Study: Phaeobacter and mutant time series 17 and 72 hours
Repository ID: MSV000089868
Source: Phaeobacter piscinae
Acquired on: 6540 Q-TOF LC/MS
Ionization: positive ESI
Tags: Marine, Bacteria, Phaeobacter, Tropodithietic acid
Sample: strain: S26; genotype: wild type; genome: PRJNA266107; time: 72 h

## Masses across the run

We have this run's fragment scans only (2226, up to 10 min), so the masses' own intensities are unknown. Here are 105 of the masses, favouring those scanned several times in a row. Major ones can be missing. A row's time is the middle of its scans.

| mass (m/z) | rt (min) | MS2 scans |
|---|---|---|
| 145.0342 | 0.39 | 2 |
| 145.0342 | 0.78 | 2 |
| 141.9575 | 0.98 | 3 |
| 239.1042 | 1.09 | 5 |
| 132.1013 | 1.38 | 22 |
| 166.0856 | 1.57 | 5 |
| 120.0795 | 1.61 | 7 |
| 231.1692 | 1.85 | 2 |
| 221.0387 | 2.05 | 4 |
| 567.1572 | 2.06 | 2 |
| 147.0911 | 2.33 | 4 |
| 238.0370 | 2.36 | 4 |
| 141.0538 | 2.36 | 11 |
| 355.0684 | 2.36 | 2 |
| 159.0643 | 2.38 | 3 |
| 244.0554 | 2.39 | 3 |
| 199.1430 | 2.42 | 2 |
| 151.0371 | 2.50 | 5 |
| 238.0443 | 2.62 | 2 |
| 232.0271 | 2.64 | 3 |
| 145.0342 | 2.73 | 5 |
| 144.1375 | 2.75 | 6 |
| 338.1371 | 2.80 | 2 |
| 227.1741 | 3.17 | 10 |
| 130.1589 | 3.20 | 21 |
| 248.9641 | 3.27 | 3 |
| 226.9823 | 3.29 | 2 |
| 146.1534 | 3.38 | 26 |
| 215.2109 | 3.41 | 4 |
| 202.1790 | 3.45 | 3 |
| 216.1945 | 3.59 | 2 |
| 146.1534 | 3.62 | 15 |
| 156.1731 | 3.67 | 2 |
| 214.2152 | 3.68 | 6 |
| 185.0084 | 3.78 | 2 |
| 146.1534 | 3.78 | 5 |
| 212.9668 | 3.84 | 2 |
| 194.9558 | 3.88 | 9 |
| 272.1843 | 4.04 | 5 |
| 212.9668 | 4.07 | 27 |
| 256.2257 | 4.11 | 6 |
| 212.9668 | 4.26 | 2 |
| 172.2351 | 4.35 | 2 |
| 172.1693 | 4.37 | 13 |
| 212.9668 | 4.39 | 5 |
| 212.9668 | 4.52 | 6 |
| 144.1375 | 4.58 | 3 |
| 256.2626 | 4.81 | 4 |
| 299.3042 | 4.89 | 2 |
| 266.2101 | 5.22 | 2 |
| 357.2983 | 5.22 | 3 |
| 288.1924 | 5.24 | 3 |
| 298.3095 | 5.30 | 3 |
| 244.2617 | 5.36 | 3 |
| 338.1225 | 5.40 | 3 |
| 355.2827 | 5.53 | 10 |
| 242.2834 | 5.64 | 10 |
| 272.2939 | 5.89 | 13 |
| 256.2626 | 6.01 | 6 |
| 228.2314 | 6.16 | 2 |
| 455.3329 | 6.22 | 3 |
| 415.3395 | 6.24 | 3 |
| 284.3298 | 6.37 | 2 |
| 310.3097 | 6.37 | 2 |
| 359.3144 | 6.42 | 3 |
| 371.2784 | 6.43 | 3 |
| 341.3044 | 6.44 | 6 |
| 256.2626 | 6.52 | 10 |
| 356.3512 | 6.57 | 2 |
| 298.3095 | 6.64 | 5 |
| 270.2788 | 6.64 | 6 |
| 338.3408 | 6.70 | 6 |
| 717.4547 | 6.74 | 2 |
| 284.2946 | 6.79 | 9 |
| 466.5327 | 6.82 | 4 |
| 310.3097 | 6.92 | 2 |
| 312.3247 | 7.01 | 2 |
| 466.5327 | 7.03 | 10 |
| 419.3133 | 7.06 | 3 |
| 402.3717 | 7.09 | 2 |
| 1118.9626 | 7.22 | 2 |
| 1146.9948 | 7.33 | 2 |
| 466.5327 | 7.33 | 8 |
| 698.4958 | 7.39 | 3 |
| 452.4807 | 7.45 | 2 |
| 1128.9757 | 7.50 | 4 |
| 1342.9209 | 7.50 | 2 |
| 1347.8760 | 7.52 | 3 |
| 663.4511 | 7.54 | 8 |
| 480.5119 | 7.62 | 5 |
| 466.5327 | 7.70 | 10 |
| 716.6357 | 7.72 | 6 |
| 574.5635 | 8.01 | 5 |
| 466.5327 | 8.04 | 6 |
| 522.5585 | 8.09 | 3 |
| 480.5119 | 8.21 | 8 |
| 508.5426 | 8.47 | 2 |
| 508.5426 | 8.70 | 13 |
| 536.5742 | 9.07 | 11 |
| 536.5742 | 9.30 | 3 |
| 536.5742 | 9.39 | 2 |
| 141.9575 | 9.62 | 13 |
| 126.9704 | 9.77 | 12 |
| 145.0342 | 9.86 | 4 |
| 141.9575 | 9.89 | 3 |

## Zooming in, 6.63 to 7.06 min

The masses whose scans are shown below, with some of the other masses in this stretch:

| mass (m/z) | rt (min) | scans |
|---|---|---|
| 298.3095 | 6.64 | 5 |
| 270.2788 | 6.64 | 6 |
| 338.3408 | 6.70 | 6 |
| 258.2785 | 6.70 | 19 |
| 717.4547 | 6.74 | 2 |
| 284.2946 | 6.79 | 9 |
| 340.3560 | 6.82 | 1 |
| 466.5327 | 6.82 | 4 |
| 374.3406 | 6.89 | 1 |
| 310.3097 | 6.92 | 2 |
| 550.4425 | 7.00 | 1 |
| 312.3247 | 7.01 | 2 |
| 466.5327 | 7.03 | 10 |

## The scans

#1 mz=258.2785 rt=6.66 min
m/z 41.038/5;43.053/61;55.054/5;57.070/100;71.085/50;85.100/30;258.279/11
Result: Composition C16H36NO+; not identified further.
Peak formulas, by exact mass:
- 41.038 = C3H5+
- 43.053 = C3H7+
- 55.054 = C4H7+
- 57.070 = C4H9+
- 71.085 = C5H11+
- 85.100 = C6H13+
- 258.279 = precursor

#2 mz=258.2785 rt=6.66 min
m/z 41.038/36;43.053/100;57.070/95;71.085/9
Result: Composition C16H36NO+; not identified further.
Peak formulas, by exact mass:
- 41.038 = C3H5+
- 43.053 = C3H7+
- 57.070 = C4H9+
- 71.085 = C5H11+

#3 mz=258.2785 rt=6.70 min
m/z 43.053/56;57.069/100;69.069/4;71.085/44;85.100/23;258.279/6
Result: Composition C16H36NO+; not identified further.
Peak formulas, by exact mass:
- 43.053 = C3H7+
- 57.069 = C4H9+
- 69.069 = C5H9+
- 71.085 = C5H11+
- 258.279 = precursor

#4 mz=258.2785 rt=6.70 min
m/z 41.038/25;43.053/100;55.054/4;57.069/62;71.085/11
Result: Composition C16H36NO+; not identified further.
Peak formulas, by exact mass:
- 41.038 = C3H5+
- 43.053 = C3H7+
- 55.054 = C4H7+
- 57.069 = C4H9+
- 71.085 = C5H11+

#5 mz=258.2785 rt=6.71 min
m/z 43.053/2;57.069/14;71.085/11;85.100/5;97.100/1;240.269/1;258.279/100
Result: Composition C16H36NO+; not identified further.
Peak formulas, by exact mass:
- 57.069 = C4H9+
- 71.085 = C5H11+
- 85.100 = C6H13+
- 97.100 = C7H13+
- 240.269 = C16H34N+ (H2O lost)
- 258.279 = precursor

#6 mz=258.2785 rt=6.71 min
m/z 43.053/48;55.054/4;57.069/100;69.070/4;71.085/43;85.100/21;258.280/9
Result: Composition C16H36NO+; not identified further.
Peak formulas, by exact mass:
- 43.053 = C3H7+
- 55.054 = C4H7+
- 57.069 = C4H9+
- 69.070 = C5H9+
- 71.085 = C5H11+
- 85.100 = C6H13+
- 258.280 = precursor

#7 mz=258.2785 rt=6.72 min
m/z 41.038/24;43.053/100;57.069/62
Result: Composition C16H36NO+; not identified further.
Peak formulas, by exact mass:
- 41.038 = C3H5+
- 43.053 = C3H7+
- 57.069 = C4H9+

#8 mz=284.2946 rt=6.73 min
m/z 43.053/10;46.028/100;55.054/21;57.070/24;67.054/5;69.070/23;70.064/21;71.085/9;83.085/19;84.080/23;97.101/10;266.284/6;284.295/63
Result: Best ion formula, uncertain: C18H38NO+. This scan alone may not settle the call.
Peak formulas, by exact mass:
- 43.053 = C3H7+
- 46.028 = CH4NO+
- 55.054 = C4H7+
- 57.070 = C4H9+
- 67.054 = C5H7+
- 69.070 = C5H9+
- 70.064 = C4H8N+
- 71.085 = C5H11+
- 83.085 = C6H11+
- 84.080 = C5H10N+
- 97.101 = C7H13+
- 266.284 = C18H36N+ (H2O lost)
- 284.295 = precursor
Structure candidates for C18H37NO [M+H]+, most likely first:
- Dodecanamide, N-hexyl-, CCCCCCCCCCCC(=O)NCCCCCC, p=26%
- N-hexadecylacetamide, CCCCCCCCCCCCCCCCNC(C)=O, p=3%
- other, p=71%

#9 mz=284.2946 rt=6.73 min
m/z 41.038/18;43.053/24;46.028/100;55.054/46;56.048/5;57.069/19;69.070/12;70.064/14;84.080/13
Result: Best ion formula, uncertain: C18H38NO+. This scan alone may not settle the call.
Peak formulas, by exact mass:
- 41.038 = C3H5+
- 43.053 = C3H7+
- 46.028 = CH4NO+
- 55.054 = C4H7+
- 56.048 = C3H6N+
- 57.069 = C4H9+
- 69.070 = C5H9+
- 70.064 = C4H8N+
- 84.080 = C5H10N+
Structure candidates for C18H37NO [M+H]+, most likely first:
- Dodecanamide, N-hexyl-, CCCCCCCCCCCC(=O)NCCCCCC, p=26%
- N-hexadecylacetamide, CCCCCCCCCCCCCCCCNC(C)=O, p=3%
- other, p=71%

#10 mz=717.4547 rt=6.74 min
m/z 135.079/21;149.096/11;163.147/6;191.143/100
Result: Likely Antioxidant TH-1790, Cc1cc(C(C)(C)C)c(O)c(C)c1Cn1c(=O)n(Cc2c(C)cc(C(C)(C)C)c(O)c2C)c(=O)n(Cc2c(C)cc(C(C)(C)C)c(O)c2C)c1=O (C42H57N3O6, [M+NH4]+).
Peak formulas, by exact mass:
- 135.079 = C9H11O+
- 149.096 = C10H13O+
- 163.147 = C12H19+
- 191.143 = C13H19O+ (piece *Cc1c(C)cc(C(C)(C)C)c(O)c1C)
Structure candidates for C42H57N3O6 [M+NH4]+, most likely first:
- Antioxidant TH-1790, Cc1cc(C(C)(C)C)c(O)c(C)c1Cn1c(=O)n(Cc2c(C)cc(C(C)(C)C)c(O)c2C)c(=O)n(Cc2c(C)cc(C(C)(C)C)c(O)c2C)c1=O, p=82%
- other, p=18%

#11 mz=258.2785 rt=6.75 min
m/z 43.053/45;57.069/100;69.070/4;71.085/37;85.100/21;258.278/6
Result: Composition C16H36NO+; not identified further.
Peak formulas, by exact mass:
- 43.053 = C3H7+
- 57.069 = C4H9+
- 69.070 = C5H9+
- 71.085 = C5H11+
- 85.100 = C6H13+
- 258.278 = precursor

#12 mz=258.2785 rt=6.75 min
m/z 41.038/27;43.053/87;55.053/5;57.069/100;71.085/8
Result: Composition C16H36NO+; not identified further.
Peak formulas, by exact mass:
- 41.038 = C3H5+
- 43.053 = C3H7+
- 55.053 = C4H7+
- 57.069 = C4H9+
- 71.085 = C5H11+

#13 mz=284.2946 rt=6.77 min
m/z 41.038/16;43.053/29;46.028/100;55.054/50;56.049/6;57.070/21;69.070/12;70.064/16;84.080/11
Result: Best ion formula, uncertain: C18H38NO+. This scan alone may not settle the call.
Peak formulas, by exact mass:
- 41.038 = C3H5+
- 43.053 = C3H7+
- 46.028 = CH4NO+
- 55.054 = C4H7+
- 56.049 = C3H6N+
- 57.070 = C4H9+
- 69.070 = C5H9+
- 70.064 = C4H8N+
- 84.080 = C5H10N+
Structure candidates for C18H37NO [M+H]+, most likely first:
- Dodecanamide, N-hexyl-, CCCCCCCCCCCC(=O)NCCCCCC, p=26%
- N-hexadecylacetamide, CCCCCCCCCCCCCCCCNC(C)=O, p=3%
- other, p=71%

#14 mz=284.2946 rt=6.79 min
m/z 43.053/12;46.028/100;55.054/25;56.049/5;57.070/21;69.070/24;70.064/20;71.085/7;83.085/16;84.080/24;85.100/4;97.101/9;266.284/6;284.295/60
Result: Best ion formula, uncertain: C18H38NO+. This scan alone may not settle the call.
Peak formulas, by exact mass:
- 43.053 = C3H7+
- 46.028 = CH4NO+
- 55.054 = C4H7+
- 56.049 = C3H6N+
- 57.070 = C4H9+
- 69.070 = C5H9+
- 70.064 = C4H8N+
- 71.085 = C5H11+
- 83.085 = C6H11+
- 84.080 = C5H10N+
- 85.100 = C6H13+
- 97.101 = C7H13+
- 266.284 = C18H36N+ (H2O lost)
- 284.295 = precursor
Structure candidates for C18H37NO [M+H]+, most likely first:
- Dodecanamide, N-hexyl-, CCCCCCCCCCCC(=O)NCCCCCC, p=30%
- N-hexadecylacetamide, CCCCCCCCCCCCCCCCNC(C)=O, p=3%
- other, p=67%

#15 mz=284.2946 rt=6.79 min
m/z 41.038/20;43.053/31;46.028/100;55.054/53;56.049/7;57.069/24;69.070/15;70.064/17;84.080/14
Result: Best ion formula, uncertain: C18H38NO+. This scan alone may not settle the call.
Peak formulas, by exact mass:
- 41.038 = C3H5+
- 43.053 = C3H7+
- 46.028 = CH4NO+
- 55.054 = C4H7+
- 56.049 = C3H6N+
- 57.069 = C4H9+
- 69.070 = C5H9+
- 70.064 = C4H8N+
- 84.080 = C5H10N+
Structure candidates for C18H37NO [M+H]+, most likely first:
- Dodecanamide, N-hexyl-, CCCCCCCCCCCC(=O)NCCCCCC, p=30%
- N-hexadecylacetamide, CCCCCCCCCCCCCCCCNC(C)=O, p=3%
- other, p=67%

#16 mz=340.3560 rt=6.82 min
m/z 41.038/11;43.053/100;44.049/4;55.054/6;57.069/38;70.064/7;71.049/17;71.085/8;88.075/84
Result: C22H46NO+; most likely C22H45NO as [M+H]+. No structure assigned.
Peak formulas, by exact mass:
- 41.038 = C3H5+
- 43.053 = C3H7+
- 44.049 = C2H6N+
- 55.054 = C4H7+
- 57.069 = C4H9+
- 70.064 = C4H8N+
- 71.049 = C4H7O+
- 71.085 = C5H11+
- 88.075 = C4H10NO+
Structure candidates for C22H45NO [M+H]+, most likely first:
- N-octadecylbutanamide, CCCCCCCCCCCCCCCCCCNC(=O)CCC, p=18%
- 4-octadecylmorpholine, CCCCCCCCCCCCCCCCCCN1CCOCC1, p=4%
- other, p=78%

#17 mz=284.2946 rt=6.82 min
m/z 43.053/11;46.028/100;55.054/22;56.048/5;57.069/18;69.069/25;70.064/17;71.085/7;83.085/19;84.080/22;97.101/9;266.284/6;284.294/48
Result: Best ion formula, uncertain: C18H38NO+. This scan alone may not settle the call.
Peak formulas, by exact mass:
- 43.053 = C3H7+
- 46.028 = CH4NO+
- 55.054 = C4H7+
- 56.048 = C3H6N+
- 57.069 = C4H9+
- 69.069 = C5H9+
- 70.064 = C4H8N+
- 71.085 = C5H11+
- 83.085 = C6H11+
- 84.080 = C5H10N+
- 97.101 = C7H13+
- 266.284 = C18H36N+ (H2O lost)
- 284.294 = precursor
Structure candidates for C18H37NO [M+H]+, most likely first:
- Dodecanamide, N-hexyl-, CCCCCCCCCCCC(=O)NCCCCCC, p=30%
- N-hexadecylacetamide, CCCCCCCCCCCCCCCCNC(C)=O, p=3%
- other, p=67%

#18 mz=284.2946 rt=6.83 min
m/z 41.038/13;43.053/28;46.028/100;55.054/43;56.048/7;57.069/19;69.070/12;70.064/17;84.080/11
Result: Composition C18H38NO+; not identified further. This scan alone may not settle the call.
Peak formulas, by exact mass:
- 41.038 = C3H5+
- 43.053 = C3H7+
- 46.028 = CH4NO+
- 55.054 = C4H7+
- 56.048 = C3H6N+
- 57.069 = C4H9+
- 69.070 = C5H9+
- 70.064 = C4H8N+
- 84.080 = C5H10N+
Structure candidates for C18H37NO [M+H]+, most likely first:
- Dodecanamide, N-hexyl-, CCCCCCCCCCCC(=O)NCCCCCC, p=30%
- N-hexadecylacetamide, CCCCCCCCCCCCCCCCNC(C)=O, p=3%
- other, p=67%

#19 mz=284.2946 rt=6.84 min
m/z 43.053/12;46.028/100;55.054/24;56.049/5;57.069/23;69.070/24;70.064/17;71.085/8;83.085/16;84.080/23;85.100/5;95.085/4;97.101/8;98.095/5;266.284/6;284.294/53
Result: Composition C18H38NO+; not identified further. This scan alone may not settle the call.
Peak formulas, by exact mass:
- 43.053 = C3H7+
- 46.028 = CH4NO+
- 55.054 = C4H7+
- 56.049 = C3H6N+
- 57.069 = C4H9+
- 69.070 = C5H9+
- 70.064 = C4H8N+
- 71.085 = C5H11+
- 83.085 = C6H11+
- 84.080 = C5H10N+
- 85.100 = C6H13+
- 95.085 = C7H11+
- 97.101 = C7H13+
- 98.095 = C6H12N+
- 266.284 = C18H36N+ (H2O lost)
- 284.294 = precursor
Structure candidates for C18H37NO [M+H]+, most likely first:
- Dodecanamide, N-hexyl-, CCCCCCCCCCCC(=O)NCCCCCC, p=30%
- N-hexadecylacetamide, CCCCCCCCCCCCCCCCNC(C)=O, p=3%
- other, p=67%

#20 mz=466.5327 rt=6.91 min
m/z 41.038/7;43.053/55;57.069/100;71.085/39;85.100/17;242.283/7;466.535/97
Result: Composition C32H68N+; not identified further.
Peak formulas, by exact mass:
- 41.038 = C3H5+
- 43.053 = C3H7+
- 57.069 = C4H9+
- 71.085 = C5H11+
- 85.100 = C6H13+
- 242.283 = C16H36N+
- 466.535 = precursor

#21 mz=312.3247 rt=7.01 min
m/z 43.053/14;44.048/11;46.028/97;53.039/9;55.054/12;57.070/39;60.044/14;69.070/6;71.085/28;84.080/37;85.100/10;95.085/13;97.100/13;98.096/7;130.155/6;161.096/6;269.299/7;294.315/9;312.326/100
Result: Best ion formula, uncertain: C20H42NO+.
Peak formulas, by exact mass:
- 43.053 = C3H7+
- 44.048 = C2H6N+
- 46.028 = CH4NO+
- 53.039 = C4H5+
- 55.054 = C4H7+
- 57.070 = C4H9+
- 60.044 = C2H6NO+
- 69.070 = C5H9+
- 71.085 = C5H11+
- 84.080 = C5H10N+
- 85.100 = C6H13+
- 95.085 = C7H11+
- 97.100 = C7H13+
- 98.096 = C6H12N+
- 294.315 = C20H40N+ (H2O lost)
- 312.326 = precursor

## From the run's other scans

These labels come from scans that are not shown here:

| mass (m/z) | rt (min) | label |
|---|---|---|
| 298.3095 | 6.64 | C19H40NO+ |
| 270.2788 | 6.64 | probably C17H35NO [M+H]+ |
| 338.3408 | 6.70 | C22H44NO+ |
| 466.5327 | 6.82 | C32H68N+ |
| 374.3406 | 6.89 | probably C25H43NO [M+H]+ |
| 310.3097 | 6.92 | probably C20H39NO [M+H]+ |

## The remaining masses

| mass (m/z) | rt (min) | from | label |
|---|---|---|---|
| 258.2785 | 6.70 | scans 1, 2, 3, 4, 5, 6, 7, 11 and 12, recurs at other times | C16H36NO+ (perhaps background, or a peak's tail) |
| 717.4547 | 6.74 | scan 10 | likely Antioxidant TH-1790, C42H57N3O6 [M+NH4]+, usually a lab contaminant |
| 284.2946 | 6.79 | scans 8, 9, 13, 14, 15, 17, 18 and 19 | tentatively C18H38NO+ |
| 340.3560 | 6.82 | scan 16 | probably C22H45NO [M+H]+ |
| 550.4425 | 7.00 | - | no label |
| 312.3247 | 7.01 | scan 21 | tentatively C20H42NO+ |
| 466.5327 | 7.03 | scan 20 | C32H68N+ |